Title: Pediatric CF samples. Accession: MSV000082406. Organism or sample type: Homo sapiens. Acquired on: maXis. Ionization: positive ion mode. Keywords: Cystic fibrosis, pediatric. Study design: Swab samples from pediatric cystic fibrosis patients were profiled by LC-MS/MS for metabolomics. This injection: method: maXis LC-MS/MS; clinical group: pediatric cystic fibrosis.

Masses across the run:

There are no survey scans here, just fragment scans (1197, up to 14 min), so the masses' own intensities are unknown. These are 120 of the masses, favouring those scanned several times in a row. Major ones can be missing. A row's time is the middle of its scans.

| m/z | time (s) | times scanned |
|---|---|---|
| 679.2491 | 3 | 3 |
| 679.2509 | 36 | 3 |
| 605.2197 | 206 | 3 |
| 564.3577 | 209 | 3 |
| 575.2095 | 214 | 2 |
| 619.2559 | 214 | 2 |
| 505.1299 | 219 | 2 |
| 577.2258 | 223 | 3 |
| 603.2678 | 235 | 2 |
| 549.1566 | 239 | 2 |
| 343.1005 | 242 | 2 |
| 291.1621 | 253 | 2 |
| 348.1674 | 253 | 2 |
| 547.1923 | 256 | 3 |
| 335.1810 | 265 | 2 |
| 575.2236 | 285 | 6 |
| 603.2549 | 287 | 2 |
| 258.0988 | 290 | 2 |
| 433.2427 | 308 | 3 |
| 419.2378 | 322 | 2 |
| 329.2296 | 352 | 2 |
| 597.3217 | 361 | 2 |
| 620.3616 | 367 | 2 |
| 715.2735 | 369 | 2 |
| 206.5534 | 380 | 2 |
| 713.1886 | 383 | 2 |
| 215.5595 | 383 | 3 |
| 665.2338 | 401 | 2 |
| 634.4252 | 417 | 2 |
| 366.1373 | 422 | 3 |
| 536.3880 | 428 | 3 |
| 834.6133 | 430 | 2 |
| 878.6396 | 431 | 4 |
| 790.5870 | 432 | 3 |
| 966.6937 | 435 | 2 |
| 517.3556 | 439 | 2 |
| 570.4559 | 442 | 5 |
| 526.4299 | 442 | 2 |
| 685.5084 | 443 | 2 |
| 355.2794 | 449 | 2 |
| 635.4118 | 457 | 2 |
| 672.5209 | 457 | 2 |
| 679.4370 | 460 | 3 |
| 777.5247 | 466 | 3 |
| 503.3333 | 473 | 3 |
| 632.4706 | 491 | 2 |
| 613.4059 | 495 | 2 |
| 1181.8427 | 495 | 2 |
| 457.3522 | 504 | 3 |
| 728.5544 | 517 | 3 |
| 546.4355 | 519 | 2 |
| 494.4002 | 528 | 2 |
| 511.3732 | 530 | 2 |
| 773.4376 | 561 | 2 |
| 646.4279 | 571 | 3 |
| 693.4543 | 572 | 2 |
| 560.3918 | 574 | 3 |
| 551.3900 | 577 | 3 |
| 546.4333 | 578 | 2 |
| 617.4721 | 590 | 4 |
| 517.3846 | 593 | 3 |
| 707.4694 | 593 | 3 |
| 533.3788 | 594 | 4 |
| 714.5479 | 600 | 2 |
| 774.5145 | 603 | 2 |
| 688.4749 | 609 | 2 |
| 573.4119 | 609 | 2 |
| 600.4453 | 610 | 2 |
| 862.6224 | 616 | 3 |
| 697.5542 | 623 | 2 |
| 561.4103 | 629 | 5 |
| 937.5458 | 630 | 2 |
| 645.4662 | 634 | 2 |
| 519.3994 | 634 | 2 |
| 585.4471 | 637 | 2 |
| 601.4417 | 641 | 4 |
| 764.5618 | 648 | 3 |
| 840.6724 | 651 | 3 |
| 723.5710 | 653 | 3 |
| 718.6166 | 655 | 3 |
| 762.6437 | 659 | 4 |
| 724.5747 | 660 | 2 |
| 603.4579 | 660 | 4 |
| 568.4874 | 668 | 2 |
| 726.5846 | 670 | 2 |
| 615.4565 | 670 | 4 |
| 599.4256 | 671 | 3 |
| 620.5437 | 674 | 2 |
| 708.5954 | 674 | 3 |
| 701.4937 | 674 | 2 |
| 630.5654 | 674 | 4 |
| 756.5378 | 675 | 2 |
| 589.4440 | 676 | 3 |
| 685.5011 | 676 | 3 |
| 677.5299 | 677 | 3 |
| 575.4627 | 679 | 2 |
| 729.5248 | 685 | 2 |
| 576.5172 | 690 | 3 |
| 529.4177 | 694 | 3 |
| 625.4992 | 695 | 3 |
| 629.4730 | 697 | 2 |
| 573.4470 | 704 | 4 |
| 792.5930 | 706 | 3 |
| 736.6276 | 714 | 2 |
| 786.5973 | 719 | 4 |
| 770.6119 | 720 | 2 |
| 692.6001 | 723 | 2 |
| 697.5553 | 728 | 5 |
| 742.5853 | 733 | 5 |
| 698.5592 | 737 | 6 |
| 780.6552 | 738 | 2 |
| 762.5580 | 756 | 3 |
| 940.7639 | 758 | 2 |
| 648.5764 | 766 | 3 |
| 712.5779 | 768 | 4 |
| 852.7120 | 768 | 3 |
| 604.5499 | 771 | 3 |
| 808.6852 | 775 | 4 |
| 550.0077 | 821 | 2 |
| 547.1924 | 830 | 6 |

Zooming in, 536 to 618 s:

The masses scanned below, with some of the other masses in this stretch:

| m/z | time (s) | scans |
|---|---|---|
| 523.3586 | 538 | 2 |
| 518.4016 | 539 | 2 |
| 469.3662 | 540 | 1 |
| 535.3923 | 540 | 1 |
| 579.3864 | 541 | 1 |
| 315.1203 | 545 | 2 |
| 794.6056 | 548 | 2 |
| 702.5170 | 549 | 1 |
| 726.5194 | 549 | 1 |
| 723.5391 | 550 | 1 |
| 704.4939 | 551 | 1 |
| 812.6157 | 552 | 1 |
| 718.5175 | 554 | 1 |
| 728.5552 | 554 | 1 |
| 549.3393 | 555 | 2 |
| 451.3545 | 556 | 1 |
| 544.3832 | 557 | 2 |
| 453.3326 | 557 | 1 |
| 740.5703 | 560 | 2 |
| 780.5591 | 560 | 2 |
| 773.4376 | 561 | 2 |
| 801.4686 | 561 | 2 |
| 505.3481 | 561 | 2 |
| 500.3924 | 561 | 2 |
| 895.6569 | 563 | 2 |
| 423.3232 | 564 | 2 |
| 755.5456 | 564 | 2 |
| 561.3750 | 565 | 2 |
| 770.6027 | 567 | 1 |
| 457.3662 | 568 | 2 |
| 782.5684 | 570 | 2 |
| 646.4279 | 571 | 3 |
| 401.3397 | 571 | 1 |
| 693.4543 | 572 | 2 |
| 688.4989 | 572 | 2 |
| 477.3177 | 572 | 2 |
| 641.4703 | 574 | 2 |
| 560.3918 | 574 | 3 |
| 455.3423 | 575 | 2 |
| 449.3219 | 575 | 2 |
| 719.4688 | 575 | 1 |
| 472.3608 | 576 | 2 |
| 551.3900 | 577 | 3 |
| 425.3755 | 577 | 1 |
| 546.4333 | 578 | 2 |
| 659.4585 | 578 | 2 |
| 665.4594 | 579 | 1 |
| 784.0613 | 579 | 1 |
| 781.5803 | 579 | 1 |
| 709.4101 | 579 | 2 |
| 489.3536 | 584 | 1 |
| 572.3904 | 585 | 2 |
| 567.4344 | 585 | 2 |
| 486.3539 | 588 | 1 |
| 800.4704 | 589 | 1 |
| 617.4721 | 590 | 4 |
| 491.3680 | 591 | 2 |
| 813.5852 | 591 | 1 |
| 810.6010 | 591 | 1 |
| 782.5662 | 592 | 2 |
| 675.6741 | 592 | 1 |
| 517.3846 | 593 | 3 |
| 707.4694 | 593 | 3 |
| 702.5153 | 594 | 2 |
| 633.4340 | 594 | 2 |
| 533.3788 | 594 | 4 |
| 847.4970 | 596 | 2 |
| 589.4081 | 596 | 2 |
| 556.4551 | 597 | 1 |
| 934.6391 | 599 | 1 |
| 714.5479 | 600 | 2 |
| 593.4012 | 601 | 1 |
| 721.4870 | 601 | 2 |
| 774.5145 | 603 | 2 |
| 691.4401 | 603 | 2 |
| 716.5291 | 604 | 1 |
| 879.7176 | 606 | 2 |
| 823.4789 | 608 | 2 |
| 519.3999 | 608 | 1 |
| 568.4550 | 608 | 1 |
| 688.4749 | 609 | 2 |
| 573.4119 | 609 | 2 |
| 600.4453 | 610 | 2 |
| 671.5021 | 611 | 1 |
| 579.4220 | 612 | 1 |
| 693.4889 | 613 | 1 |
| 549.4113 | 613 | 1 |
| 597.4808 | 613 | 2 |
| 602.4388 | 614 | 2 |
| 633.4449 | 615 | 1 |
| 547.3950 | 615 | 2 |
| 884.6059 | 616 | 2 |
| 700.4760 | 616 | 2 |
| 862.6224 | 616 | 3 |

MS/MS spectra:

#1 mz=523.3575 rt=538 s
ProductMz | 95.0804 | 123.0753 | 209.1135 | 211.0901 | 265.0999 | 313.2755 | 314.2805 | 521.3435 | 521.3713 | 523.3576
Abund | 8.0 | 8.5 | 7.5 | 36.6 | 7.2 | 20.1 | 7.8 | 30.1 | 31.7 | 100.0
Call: Ion formula C28H52NaO7+; adduct and structure open. A better scan would help confirm this.

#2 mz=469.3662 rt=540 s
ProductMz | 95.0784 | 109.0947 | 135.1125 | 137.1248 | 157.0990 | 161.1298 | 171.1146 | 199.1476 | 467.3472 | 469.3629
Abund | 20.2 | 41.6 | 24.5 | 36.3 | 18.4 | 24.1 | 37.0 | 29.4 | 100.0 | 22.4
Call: Best ion formula, uncertain: C31H49O3+. A better scan would help confirm this. Much of the strong signal is not assigned to this ion.

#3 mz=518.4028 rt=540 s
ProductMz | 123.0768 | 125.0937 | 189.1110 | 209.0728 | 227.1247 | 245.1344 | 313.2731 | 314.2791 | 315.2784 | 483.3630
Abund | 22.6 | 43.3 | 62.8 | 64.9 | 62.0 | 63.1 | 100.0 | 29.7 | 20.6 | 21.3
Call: Ion formula C28H56NO7+; adduct and structure open. A better scan would help confirm this.

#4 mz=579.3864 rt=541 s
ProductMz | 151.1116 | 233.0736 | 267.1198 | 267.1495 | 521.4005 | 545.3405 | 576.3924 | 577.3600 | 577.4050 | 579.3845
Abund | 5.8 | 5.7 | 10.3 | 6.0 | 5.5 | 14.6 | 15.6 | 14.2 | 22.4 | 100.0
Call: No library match. No confident formula. Low-mass fragments fit 151.1116 C10H15O+.

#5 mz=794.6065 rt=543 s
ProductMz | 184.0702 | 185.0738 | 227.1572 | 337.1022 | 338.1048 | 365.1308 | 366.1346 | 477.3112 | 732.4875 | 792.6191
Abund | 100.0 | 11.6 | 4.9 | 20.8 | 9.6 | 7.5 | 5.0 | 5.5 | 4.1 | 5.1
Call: Best ion formula, uncertain: C46H85NO7P+. A better scan would help confirm this.

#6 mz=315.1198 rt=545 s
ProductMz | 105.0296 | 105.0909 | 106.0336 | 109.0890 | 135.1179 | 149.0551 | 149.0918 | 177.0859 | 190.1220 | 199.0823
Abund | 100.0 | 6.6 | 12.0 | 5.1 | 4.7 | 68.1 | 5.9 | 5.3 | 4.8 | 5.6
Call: Ion formula C18H19O5+; adduct and structure open. A better scan would help confirm this. Much of the strong signal is not assigned to this ion.

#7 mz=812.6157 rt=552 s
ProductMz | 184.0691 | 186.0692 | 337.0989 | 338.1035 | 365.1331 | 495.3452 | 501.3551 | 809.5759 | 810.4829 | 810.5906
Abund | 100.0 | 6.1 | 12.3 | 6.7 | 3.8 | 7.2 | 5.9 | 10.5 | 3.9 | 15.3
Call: Best ion formula, uncertain: C46H87NO8P+.

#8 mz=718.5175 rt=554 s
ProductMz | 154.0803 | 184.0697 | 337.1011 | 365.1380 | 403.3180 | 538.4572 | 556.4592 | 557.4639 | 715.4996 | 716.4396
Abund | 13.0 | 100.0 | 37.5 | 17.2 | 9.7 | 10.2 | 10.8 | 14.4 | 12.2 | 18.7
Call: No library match. No confident formula. Losses from the precursor: C6H12O6 to 538.4572.

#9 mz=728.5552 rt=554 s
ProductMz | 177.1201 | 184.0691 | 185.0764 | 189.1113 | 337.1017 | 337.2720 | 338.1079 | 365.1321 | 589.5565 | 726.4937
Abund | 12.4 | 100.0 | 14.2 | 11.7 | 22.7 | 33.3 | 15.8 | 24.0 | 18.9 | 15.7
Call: Best ion formula, uncertain: C41H79NO7P+.

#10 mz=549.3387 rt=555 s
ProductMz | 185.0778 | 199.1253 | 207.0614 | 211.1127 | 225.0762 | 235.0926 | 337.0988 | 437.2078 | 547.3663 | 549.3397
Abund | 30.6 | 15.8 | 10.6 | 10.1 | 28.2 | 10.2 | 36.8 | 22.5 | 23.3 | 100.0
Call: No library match. No confident formula.

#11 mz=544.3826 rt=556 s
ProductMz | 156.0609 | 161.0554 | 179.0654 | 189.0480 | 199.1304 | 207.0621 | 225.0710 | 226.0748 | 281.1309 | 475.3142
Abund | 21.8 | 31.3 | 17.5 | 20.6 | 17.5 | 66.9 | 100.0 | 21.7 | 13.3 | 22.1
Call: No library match. No confident formula.

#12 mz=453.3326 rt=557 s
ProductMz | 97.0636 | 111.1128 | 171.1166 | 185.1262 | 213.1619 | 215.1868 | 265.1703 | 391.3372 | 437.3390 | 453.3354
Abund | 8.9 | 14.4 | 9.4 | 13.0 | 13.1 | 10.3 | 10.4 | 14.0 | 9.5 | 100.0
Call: Best ion formula, uncertain: C30H45O3+. A better scan would help confirm this.

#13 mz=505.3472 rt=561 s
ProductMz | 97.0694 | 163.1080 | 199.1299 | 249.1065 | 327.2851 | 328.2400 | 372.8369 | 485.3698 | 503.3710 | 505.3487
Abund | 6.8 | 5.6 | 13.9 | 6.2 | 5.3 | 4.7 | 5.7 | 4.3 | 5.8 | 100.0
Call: Best ion formula, uncertain: C28H50NaO6+. A better scan would help confirm this.

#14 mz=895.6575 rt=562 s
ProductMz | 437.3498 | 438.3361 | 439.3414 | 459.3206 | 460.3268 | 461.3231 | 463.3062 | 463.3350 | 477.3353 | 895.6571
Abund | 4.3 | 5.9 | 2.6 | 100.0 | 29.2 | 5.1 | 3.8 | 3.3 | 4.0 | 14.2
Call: Best ion formula, uncertain: C60H88NaO4+. (p = 0.53).
Peaks: m/z 459.3206 C30H44NaO2+; m/z 895.6571 C60H88NaO4+ precursor

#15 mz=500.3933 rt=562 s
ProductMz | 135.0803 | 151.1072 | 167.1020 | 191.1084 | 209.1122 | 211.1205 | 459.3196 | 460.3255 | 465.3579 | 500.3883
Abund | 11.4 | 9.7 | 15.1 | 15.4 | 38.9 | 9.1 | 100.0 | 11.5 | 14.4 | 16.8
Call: Best ion formula, uncertain: C28H54NO6+. Much of the strong signal is not assigned to this ion.

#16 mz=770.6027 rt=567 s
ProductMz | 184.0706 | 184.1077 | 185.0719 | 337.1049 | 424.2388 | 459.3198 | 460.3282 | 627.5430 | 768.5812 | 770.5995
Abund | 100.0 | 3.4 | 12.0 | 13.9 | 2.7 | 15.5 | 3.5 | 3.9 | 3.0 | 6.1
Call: Best ion formula, uncertain: C44H85NO7P+.

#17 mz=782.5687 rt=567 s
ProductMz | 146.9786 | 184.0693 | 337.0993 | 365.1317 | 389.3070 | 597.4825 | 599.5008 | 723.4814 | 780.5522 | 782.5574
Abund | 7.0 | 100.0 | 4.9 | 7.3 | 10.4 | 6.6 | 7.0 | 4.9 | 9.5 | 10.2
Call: Ion formula C44H81NO8P+; adduct and structure open.

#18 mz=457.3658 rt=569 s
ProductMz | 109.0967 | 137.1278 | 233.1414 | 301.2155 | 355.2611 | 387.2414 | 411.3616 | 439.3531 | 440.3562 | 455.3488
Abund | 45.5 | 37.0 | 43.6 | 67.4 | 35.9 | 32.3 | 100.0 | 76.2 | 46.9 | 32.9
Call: C30H49O3+; most likely C30H48O3 as [M+H]+. No structure assigned. Much of the strong signal is not assigned to this ion.

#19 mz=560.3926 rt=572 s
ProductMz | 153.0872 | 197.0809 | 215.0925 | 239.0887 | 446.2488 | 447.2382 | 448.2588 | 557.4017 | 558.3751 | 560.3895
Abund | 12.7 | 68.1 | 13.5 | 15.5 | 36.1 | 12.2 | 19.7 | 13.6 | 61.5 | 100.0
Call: Best ion formula, uncertain: C31H55NNaO6+. A better scan would help confirm this.

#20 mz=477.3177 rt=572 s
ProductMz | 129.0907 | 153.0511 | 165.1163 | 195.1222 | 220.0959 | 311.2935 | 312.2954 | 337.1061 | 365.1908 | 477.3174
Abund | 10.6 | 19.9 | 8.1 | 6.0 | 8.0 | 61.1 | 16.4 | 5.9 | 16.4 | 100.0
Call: C26H46NaO6+; most likely C26H46O6 as [M+Na]+. No structure assigned. A better scan would help confirm this. (p = 0.82).
Peaks: m/z 129.0907 C7H13O2+; m/z 153.0511 C6H10NaO3+; m/z 195.1222 C8H19O5+; m/z 311.2935 C20H39O2+; m/z 365.1908 C18H30NaO6+; m/z 477.3174 C26H46NaO6+ precursor

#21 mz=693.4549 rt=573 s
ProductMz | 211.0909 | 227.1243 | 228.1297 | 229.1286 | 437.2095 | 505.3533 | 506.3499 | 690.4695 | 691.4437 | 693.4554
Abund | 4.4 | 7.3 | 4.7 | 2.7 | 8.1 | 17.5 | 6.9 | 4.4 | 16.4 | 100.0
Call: Ion formula C37H66NaO10+; adduct and structure open. A better scan would help confirm this.

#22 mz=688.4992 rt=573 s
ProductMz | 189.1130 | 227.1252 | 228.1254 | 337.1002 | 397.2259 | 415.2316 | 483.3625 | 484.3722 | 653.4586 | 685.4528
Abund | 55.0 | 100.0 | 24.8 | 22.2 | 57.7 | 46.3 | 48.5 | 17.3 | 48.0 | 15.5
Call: Ion formula C37H70NO10+; adduct and structure open. A better scan would help confirm this.

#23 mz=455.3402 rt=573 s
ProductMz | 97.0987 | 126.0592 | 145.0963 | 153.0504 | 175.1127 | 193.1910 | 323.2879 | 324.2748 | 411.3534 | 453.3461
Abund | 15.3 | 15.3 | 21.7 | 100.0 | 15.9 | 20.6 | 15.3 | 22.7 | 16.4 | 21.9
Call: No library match. No confident formula. Low-mass fragments fit 145.0963 C6H13N2O2+.

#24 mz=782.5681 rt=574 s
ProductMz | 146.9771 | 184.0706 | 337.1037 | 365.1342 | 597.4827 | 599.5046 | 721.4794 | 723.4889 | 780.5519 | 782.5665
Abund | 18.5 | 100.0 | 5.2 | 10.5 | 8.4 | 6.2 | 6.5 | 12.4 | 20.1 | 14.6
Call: Best ion formula, uncertain: C44H81NO8P+.

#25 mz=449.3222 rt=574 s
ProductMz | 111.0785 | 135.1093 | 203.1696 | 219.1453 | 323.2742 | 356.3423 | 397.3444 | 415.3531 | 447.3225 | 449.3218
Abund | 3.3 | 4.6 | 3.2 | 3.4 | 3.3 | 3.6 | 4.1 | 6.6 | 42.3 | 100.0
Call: Best ion formula, uncertain: C25H46NaO5+. This ion alone may not settle the call.

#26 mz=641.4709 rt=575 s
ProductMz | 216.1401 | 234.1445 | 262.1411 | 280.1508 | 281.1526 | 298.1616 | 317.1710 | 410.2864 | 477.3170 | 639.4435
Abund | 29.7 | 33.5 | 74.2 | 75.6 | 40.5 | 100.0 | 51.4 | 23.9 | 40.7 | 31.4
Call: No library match. Tentative formulas, best first: C35H65N2O8+, score 0.28.

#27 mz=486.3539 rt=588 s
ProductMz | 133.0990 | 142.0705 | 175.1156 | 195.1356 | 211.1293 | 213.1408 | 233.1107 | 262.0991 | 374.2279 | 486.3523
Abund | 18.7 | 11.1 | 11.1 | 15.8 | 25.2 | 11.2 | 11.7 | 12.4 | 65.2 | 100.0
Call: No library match. No confident formula.

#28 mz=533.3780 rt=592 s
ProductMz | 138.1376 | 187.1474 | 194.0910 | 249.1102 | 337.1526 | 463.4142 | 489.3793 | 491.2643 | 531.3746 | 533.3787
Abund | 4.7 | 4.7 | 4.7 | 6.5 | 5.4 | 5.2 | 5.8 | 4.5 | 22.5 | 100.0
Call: Best ion formula, uncertain: C30H54NaO6+. This ion alone may not settle the call.

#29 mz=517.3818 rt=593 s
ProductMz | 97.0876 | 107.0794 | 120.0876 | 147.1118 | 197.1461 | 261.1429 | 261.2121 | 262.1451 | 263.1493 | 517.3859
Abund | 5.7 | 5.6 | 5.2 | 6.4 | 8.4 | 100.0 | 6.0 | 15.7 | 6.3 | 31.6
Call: Best ion formula, uncertain: C30H54NaO5+. A better scan would help confirm this. Much of the strong signal is not assigned to this ion.

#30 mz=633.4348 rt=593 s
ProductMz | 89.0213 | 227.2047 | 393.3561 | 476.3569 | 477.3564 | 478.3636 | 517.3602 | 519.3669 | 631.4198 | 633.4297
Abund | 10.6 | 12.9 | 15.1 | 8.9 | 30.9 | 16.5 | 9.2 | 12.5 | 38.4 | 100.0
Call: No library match. No confident formula.

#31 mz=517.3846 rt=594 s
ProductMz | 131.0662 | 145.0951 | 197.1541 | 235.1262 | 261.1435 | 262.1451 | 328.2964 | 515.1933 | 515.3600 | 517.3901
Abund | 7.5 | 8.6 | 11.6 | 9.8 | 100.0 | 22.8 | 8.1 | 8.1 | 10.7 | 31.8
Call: Ion formula C30H54NaO5+; adduct and structure open. A better scan would help confirm this. Much of the strong signal is not assigned to this ion.

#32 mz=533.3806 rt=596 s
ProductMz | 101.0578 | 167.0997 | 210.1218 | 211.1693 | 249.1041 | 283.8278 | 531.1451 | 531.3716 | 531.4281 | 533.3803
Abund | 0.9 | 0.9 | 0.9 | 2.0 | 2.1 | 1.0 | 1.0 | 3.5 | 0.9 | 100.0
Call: Best ion formula, uncertain: C30H54NaO6+. This ion alone may not settle the call.

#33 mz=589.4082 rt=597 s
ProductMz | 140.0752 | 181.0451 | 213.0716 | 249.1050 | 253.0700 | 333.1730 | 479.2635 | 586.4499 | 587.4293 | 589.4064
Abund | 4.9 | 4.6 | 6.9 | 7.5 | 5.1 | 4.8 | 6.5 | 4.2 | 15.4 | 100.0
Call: Best ion formula, uncertain: C35H57O7+. A better scan would help confirm this.

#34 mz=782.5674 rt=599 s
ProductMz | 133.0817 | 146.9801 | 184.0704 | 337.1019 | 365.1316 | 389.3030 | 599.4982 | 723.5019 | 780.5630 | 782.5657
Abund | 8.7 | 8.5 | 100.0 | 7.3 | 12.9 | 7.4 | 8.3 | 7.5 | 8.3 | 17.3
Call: Best ion formula, uncertain: C44H81NO8P+.

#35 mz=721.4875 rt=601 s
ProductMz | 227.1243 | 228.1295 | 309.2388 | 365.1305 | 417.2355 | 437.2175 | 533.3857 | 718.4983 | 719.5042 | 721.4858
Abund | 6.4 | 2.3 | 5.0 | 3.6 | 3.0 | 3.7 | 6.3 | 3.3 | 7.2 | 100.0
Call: Best ion formula, uncertain: C39H70NaO10+. This ion alone may not settle the call.

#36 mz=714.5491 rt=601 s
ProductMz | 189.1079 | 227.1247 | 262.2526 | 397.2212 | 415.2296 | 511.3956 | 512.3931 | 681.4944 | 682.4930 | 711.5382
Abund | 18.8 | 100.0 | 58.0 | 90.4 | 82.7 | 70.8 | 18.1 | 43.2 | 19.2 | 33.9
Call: Ion formula C40H76NO9+; adduct and structure open. A better scan would help confirm this. Much of the strong signal is not assigned to this ion.

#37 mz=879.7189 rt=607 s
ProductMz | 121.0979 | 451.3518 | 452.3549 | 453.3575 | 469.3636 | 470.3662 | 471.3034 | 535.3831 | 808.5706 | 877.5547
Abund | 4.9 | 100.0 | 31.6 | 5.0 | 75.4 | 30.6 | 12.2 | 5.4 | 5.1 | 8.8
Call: Best ion formula, uncertain: C58H96NaO4+. (p = 0.88). Likely class: Steroids and steroid derivatives.
Peaks: m/z 451.3518 C29H48NaO2+; m/z 469.3636 C29H50NaO3+

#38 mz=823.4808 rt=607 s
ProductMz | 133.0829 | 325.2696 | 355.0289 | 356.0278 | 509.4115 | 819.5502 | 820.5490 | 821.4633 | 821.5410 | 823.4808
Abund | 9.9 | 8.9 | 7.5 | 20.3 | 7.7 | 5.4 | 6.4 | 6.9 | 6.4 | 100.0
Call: Best ion formula, uncertain: C42H72NaO14+. A better scan would help confirm this.

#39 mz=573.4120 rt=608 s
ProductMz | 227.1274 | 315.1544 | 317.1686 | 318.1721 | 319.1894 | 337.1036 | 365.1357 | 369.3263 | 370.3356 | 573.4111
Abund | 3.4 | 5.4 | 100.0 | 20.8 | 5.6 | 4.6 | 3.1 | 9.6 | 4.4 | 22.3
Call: Best ion formula, uncertain: C33H58NaO6+. A better scan would help confirm this. Much of the strong signal is not assigned to this ion.

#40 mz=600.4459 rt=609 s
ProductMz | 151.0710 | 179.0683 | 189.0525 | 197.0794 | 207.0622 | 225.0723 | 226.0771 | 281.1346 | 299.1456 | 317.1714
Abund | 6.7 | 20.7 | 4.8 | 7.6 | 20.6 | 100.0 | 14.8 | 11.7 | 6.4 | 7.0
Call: Best ion formula, uncertain: C33H62NO8+. This ion alone may not settle the call. Much of the strong signal is not assigned to this ion.

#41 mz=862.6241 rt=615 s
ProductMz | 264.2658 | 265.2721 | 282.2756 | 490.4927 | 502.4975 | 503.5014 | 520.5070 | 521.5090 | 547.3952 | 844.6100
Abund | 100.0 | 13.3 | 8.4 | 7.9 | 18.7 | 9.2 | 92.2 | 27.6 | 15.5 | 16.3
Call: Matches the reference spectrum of Hex2Cer 18:1;O2/16:0: C46H87NO13, ion [M+H]+. Double-bond positions are not determined.
Peaks: m/z 502.4975 C34H64NO+; m/z 520.5070 C34H66NO2+

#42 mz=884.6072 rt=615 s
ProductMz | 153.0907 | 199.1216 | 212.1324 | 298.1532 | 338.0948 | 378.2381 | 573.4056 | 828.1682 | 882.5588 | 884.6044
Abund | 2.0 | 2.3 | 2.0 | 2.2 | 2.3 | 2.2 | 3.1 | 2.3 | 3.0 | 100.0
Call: Comes out with scan 41, and together they fit one molecule, C46H87NO13, as [M+H]+ there and [M+Na]+ here. The ion is then C46H87NNaO13+.

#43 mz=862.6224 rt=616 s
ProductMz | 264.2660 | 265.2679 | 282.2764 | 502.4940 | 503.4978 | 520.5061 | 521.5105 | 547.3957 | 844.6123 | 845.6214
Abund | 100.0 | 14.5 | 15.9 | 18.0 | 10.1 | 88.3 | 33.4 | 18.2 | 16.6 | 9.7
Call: Lipid Hex2Cer 18:1;O2/16:0 (C46H87NO13, [M+H]+), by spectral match.
Peaks: m/z 520.5061 C34H66NO2+; m/z 844.6123 C46H86NO12+

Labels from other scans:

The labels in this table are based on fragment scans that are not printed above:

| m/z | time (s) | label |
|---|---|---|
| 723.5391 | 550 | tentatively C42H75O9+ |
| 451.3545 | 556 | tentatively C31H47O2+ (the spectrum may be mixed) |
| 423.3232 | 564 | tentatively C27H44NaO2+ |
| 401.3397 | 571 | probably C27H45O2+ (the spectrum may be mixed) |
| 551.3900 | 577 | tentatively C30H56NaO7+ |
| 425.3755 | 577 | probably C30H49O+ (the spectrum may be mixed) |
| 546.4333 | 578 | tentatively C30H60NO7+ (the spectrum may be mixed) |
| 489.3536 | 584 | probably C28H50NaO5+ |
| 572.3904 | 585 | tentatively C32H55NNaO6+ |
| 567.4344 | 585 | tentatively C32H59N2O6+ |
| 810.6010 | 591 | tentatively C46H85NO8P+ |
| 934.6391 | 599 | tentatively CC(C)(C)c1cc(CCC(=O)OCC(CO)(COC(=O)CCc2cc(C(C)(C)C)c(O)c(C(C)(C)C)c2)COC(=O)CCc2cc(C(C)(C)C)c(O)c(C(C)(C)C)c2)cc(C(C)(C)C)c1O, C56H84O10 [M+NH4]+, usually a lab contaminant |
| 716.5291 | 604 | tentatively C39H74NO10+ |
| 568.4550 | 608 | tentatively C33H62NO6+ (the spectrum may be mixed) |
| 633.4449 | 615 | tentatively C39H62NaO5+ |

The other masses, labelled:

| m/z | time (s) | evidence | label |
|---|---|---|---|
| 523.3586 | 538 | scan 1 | probably C28H52NaO7+ |
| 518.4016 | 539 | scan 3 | probably C28H56NO7+ |
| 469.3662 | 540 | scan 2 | tentatively C31H49O3+ (the spectrum may be mixed) |
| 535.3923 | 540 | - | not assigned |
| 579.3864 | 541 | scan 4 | not assigned |
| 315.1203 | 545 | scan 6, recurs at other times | probably C18H19O5+ (the spectrum may be mixed) (perhaps background, or a peak's tail) |
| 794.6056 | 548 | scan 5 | tentatively C46H85NO7P+ |
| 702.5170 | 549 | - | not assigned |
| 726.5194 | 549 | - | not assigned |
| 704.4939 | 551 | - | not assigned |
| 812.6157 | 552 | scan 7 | tentatively C46H87NO8P+ |
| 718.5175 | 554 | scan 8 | not assigned |
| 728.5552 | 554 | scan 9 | tentatively C41H79NO7P+ |
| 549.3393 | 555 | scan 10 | not assigned |
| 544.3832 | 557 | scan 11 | not assigned |
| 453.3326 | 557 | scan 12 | tentatively C30H45O3+ |
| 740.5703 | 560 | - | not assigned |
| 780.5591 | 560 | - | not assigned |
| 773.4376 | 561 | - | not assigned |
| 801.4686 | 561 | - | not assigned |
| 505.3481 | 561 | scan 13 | tentatively C28H50NaO6+ |
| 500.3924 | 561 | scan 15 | tentatively C28H54NO6+ (the spectrum may be mixed) |
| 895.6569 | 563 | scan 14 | tentatively C60H88NaO4+ |
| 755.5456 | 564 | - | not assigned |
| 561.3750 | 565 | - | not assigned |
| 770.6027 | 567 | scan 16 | tentatively C44H85NO7P+ |
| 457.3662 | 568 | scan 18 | probably C30H48O3 [M+H]+ (the spectrum may be mixed) |
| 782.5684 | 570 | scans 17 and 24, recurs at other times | probably C44H81NO8P+ (perhaps background, or a peak's tail) |
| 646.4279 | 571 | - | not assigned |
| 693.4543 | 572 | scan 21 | probably C37H66NaO10+ |
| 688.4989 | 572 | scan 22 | probably C37H70NO10+ |
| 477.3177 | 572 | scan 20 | probably C26H46O6 [M+Na]+ |
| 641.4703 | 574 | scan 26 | not assigned |
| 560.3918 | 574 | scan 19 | tentatively C31H55NNaO6+ |
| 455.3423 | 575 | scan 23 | not assigned |
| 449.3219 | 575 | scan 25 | tentatively C25H46NaO5+ |
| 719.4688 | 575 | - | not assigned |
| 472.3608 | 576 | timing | probably [M+NH4]+ of the molecule that gives 477.3177 (C26H46O6) |
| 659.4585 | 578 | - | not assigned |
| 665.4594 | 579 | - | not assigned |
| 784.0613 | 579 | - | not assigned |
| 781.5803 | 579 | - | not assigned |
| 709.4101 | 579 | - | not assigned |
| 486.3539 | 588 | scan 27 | not assigned |
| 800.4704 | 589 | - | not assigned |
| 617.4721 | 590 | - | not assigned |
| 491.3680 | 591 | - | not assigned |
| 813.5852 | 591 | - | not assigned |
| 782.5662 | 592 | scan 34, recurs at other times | tentatively C44H81NO8P+ (perhaps background, or a peak's tail) |
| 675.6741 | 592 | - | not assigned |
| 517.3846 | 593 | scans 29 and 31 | tentatively C30H54NaO5+ (the spectrum may be mixed) |
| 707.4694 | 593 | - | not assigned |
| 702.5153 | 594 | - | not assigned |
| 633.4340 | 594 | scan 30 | not assigned |
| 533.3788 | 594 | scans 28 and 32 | tentatively C30H54NaO6+ |
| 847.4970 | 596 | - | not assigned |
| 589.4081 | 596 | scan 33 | tentatively C35H57O7+ |
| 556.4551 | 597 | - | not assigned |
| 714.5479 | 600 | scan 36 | probably C40H76NO9+ (the spectrum may be mixed) |
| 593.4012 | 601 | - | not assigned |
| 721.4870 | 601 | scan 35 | tentatively C39H70NaO10+ |
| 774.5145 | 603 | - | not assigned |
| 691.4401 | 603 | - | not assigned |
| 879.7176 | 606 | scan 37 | tentatively C58H96NaO4+ |
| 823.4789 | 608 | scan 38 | tentatively C42H72NaO14+ |
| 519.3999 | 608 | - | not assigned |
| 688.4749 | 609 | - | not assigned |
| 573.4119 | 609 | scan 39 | tentatively C33H58NaO6+ (the spectrum may be mixed) |
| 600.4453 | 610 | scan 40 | tentatively C33H62NO8+ (the spectrum may be mixed) |
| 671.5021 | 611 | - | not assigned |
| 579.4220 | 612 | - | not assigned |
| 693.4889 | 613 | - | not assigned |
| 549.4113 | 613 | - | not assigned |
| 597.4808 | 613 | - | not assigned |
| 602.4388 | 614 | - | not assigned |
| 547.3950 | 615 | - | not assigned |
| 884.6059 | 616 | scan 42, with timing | probably [M+Na]+ of the molecule that gives 862.6224 (putatively Hex2Cer 18:1;O2/16:0) |
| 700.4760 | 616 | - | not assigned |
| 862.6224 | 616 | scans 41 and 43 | putatively Hex2Cer 18:1;O2/16:0, C46H87NO13 [M+H]+ |

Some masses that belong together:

- At 572 s, 2 masses probably come from one molecule, C26H46O6: 477.3177 [M+Na]+ and 472.3608 [M+NH4]+.
- At 616 s, 2 masses probably come from one molecule, putatively Hex2Cer 18:1;O2/16:0 (C46H87NO13): 862.6224 [M+H]+ and 884.6059 [M+Na]+.